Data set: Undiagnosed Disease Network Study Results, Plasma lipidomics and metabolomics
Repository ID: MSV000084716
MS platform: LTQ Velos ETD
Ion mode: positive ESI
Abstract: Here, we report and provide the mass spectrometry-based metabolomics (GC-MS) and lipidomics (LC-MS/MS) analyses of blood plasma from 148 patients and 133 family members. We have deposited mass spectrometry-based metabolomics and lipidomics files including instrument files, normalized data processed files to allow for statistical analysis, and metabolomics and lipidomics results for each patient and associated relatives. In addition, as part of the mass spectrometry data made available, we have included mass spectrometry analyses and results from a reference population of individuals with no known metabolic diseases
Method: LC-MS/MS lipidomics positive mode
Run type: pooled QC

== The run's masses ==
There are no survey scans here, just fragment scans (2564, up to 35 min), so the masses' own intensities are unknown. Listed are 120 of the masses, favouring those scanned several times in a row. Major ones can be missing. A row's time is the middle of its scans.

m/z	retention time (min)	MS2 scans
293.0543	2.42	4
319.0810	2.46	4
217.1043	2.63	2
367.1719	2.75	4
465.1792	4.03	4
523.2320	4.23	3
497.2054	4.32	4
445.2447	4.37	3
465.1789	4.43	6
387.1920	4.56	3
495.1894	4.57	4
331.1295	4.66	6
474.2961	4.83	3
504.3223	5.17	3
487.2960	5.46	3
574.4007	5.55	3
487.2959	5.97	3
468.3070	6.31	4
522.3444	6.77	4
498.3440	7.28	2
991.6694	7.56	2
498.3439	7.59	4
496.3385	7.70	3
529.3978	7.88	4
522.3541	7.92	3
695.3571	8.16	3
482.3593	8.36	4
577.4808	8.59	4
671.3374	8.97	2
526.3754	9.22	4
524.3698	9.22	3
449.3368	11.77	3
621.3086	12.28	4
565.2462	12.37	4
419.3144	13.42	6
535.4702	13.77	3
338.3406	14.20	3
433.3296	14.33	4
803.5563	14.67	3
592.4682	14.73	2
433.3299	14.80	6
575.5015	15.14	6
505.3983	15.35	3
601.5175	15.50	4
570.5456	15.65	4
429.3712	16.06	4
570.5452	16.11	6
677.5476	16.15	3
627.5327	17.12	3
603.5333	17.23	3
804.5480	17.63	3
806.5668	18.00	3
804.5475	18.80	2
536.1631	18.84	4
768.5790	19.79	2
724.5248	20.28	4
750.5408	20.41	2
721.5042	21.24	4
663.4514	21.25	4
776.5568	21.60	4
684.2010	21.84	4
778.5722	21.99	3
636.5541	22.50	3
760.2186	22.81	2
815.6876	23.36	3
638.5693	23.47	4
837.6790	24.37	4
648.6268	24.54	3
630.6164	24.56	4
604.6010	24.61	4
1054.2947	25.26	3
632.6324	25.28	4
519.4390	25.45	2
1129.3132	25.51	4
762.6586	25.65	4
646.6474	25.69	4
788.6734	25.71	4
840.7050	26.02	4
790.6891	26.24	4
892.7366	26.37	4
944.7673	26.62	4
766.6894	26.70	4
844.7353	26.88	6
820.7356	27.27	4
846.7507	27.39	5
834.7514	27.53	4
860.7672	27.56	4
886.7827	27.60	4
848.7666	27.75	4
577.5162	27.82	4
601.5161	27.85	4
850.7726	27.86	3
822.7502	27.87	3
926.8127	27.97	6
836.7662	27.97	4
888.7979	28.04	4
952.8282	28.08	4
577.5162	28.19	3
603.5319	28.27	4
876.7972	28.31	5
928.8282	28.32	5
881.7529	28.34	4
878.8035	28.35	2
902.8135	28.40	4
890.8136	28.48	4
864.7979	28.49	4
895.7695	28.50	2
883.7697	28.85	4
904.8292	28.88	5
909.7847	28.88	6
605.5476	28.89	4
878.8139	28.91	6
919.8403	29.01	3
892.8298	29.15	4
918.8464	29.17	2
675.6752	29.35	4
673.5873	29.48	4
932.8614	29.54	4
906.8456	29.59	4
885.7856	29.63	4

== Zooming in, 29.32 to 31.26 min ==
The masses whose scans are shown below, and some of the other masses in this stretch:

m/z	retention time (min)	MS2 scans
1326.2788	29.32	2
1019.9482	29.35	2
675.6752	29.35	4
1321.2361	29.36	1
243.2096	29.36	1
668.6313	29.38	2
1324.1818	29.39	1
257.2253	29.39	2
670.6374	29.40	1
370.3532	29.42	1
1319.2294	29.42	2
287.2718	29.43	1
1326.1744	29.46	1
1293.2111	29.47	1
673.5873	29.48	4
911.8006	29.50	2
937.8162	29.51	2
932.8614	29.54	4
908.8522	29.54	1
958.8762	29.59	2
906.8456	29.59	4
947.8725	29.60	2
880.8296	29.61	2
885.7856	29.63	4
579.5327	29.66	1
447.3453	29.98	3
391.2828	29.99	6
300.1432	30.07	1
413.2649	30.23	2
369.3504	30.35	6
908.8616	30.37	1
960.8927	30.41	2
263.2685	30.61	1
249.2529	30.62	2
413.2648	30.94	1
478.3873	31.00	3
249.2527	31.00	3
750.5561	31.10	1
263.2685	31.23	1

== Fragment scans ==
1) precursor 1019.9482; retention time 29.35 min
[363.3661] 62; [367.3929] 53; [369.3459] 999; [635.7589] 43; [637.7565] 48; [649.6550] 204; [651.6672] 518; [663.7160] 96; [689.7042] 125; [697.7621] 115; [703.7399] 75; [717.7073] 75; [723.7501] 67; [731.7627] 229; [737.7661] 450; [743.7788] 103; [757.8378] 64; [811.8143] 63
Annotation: Tentative composition C72H123O2+. This scan alone may not settle the call. Some main peaks are unassigned, so the spectrum may be mixed.

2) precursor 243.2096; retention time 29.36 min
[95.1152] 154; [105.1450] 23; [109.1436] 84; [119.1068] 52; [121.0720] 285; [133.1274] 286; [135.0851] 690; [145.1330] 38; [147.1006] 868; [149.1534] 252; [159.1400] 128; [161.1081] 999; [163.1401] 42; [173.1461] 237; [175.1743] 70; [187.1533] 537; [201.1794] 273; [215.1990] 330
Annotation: Composition C18H27+; not identified further. This scan alone may not settle the call. Some main peaks are unassigned, so the spectrum may be mixed.

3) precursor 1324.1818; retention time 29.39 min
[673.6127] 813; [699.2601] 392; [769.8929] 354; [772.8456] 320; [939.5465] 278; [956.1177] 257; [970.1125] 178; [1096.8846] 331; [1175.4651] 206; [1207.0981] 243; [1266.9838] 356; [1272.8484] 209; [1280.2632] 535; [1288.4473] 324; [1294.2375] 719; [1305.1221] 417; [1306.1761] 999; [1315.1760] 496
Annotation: Composition C90H156NaO4+; not identified further. Another ion of the same compound would help confirm this.

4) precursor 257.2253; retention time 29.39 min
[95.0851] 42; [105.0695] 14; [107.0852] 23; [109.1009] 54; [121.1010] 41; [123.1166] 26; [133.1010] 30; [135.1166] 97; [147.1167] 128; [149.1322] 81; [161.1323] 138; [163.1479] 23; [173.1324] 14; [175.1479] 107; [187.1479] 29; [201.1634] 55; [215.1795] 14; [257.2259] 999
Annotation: Composition C19H29+; not identified further.

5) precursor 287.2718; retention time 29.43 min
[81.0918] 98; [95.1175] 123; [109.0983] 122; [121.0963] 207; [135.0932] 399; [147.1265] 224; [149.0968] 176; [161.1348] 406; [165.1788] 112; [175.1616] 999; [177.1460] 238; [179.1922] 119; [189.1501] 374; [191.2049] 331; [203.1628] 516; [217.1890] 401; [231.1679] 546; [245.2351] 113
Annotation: Tentative composition C21H35+. This scan alone may not settle the call. Some main peaks are unassigned, so the spectrum may be mixed.

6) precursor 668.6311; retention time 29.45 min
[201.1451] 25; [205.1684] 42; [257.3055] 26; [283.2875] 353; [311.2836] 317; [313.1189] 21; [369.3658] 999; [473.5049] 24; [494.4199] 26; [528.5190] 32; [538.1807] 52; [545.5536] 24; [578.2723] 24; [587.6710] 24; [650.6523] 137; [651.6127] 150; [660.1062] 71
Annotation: Composition C45H82NO2+; not identified further. This scan alone may not settle the call.

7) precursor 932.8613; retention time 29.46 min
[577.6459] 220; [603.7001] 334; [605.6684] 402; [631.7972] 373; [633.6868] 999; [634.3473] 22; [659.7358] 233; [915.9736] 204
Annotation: Tentative composition C59H114NO6+.

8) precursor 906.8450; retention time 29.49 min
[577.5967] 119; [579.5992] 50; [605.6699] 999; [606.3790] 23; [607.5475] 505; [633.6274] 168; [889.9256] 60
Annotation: Tentative composition C57H112NO6+.

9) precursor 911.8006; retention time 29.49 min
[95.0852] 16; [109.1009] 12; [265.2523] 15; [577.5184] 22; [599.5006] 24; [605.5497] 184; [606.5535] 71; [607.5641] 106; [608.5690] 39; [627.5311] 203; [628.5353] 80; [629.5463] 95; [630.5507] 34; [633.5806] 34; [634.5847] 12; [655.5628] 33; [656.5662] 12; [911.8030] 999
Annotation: C57H108NaO6+; most likely C57H108O6 as [M+Na]+. No structure assigned.

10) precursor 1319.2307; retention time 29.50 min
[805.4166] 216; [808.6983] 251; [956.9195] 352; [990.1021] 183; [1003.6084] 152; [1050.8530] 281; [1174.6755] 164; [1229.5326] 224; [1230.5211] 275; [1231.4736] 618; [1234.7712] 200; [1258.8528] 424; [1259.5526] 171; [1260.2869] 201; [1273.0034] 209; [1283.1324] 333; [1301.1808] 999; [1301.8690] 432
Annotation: Tentative composition C90H160NO4+. Another ion of the same compound would help confirm this.

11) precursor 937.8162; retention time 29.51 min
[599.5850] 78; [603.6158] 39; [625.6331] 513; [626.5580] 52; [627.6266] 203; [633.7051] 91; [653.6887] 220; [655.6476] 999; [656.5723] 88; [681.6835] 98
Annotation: Composition C59H110NaO6+; not identified further. This scan alone may not settle the call.

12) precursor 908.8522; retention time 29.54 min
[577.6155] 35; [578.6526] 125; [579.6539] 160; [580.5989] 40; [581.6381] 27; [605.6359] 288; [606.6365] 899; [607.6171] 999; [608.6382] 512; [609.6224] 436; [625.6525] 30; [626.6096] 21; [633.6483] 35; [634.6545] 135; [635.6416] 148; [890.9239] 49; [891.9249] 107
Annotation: Composition C57H112NO6+; not identified further. The selected precursor is its M+2 isotope peak.

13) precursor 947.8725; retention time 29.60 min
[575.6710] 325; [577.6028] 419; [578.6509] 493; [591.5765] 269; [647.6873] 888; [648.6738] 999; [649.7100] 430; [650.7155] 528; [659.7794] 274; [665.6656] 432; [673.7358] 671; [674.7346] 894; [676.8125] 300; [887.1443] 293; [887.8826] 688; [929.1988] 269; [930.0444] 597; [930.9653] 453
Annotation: Tentative composition C59H115N2O6+. Another ion of the same compound would help confirm this.

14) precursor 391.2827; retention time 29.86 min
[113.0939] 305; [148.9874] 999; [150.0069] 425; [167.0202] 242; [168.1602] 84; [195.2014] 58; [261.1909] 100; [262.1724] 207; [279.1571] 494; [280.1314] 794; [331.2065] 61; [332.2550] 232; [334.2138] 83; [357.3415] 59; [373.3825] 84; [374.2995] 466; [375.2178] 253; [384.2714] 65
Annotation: C24H39O4+; most likely C24H38O4 as [M+H]+. No structure assigned. Some main peaks are unassigned, so the spectrum may be mixed.

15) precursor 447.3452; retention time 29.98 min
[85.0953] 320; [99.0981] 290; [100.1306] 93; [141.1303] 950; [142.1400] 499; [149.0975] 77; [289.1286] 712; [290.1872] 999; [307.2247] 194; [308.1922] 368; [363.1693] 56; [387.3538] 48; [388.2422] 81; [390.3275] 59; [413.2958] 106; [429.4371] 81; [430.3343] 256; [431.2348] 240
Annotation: Tentative composition C28H47O4+. Some main peaks are unassigned, so the spectrum may be mixed.

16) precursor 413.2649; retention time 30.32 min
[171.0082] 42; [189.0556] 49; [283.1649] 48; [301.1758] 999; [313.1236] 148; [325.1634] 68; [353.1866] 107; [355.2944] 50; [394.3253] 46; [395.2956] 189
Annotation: Tentative composition C24H38NaO4+. Likely class: Phenol esters. This scan alone may not settle the call.

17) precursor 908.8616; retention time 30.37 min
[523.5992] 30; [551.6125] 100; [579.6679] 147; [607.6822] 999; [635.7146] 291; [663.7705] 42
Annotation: Tentative composition C57H114NO6+. This scan alone may not settle the call.

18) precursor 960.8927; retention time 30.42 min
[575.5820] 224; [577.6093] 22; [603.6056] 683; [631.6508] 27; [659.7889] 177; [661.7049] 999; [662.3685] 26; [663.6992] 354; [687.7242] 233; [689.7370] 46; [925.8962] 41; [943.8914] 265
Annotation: Tentative composition C61H118NO6+.

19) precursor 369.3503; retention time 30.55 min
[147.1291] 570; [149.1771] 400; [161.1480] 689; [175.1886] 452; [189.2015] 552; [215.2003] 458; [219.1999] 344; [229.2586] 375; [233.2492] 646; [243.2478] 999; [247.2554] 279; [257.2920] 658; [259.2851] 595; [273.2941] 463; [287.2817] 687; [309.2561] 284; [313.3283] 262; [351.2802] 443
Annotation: Tentative composition C27H45+. This scan alone may not settle the call. Some main peaks are unassigned, so the spectrum may be mixed.

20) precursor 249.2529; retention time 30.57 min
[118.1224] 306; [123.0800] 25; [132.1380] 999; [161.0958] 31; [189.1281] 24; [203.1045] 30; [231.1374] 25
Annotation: Low-mass fragments fit 132.1380 C7H18NO+, 118.1224 C6H16NO+. Formula: undetermined. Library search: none.

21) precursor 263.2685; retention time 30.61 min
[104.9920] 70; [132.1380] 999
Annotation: Tentative composition C14H35N2O2+.

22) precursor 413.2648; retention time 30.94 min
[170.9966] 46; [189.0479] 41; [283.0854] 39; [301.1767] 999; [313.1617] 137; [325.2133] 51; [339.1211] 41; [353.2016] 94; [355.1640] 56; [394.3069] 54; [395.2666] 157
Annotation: Tentative composition C24H38NaO4+. This scan alone may not settle the call.
Candidates for C24H38O4 [M+Na]+, with the chance of each: Dioctyl Phthalate, CCCCCCCCOC(=O)c1ccccc1C(=O)OCCCCCCCC, p=0.17; other, p=0.83

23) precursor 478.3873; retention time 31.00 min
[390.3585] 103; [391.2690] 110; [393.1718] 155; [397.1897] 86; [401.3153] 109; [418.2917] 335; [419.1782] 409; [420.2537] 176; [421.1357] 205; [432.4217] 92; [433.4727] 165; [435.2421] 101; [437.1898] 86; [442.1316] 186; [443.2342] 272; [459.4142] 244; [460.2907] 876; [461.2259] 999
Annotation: Tentative composition C29H52NO4+.

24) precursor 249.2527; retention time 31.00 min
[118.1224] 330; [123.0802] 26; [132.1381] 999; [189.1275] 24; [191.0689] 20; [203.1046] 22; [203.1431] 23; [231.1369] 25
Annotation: Low-mass fragments fit 132.1381 C7H18NO+, 118.1224 C6H16NO+. Formula: undetermined. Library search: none.

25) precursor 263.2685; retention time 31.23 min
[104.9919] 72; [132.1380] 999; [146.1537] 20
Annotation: Tentative composition C14H35N2O2+.

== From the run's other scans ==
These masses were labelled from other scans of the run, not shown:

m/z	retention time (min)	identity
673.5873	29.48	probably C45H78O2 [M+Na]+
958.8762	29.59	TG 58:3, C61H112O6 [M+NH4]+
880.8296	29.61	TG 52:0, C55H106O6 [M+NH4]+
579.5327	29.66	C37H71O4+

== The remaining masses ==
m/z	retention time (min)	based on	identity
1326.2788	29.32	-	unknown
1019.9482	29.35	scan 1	tentatively C72H123O2+ (the spectrum may be mixed)
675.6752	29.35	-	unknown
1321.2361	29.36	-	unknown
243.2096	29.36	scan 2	probably C18H27+ (the spectrum may be mixed)
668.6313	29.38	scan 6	probably C45H82NO2+
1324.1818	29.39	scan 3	probably C90H156NaO4+
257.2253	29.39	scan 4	C19H29+
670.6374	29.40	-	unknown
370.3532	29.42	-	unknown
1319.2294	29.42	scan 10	tentatively C90H160NO4+
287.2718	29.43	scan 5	tentatively C21H35+ (the spectrum may be mixed)
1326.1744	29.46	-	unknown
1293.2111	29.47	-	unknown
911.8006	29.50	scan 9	probably C57H108O6 [M+Na]+
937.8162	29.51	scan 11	probably C59H110NaO6+
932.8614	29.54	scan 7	tentatively C59H114NO6+
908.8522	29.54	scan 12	perhaps an isotope peak of C57H112NO6+
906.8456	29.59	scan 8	tentatively C57H112NO6+
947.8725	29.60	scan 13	tentatively C59H115N2O6+
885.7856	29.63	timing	probably [M+Na]+ of the molecule that gives 880.8296 (TG 52:0)
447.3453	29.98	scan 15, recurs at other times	tentatively C28H47O4+ (the spectrum may be mixed) (perhaps background, or a peak's tail)
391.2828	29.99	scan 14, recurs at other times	probably C24H38O4 [M+H]+ (the spectrum may be mixed) (perhaps background, or a peak's tail)
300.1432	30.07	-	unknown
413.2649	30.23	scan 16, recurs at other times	tentatively C24H38NaO4+ (perhaps background, or a peak's tail)
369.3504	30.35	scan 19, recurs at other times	tentatively C27H45+ (the spectrum may be mixed) (perhaps background, or a peak's tail)
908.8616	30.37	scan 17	tentatively C57H114NO6+
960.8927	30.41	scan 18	tentatively C61H118NO6+
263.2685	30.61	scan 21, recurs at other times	tentatively C14H35N2O2+ (perhaps background, or a peak's tail)
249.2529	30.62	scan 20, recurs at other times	unknown (perhaps background, or a peak's tail)
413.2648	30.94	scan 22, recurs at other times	tentatively C24H38NaO4+ (perhaps background, or a peak's tail)
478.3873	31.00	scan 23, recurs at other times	tentatively C29H52NO4+ (perhaps background, or a peak's tail)
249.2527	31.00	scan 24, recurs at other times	unknown (perhaps background, or a peak's tail)
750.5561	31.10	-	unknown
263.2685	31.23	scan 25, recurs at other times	tentatively C14H35N2O2+ (perhaps background, or a peak's tail)

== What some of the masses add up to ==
- At 29.61 min, 2 masses probably come from one molecule, TG 52:0 (C55H106O6): 880.8296 [M+NH4]+ and 885.7856 [M+Na]+.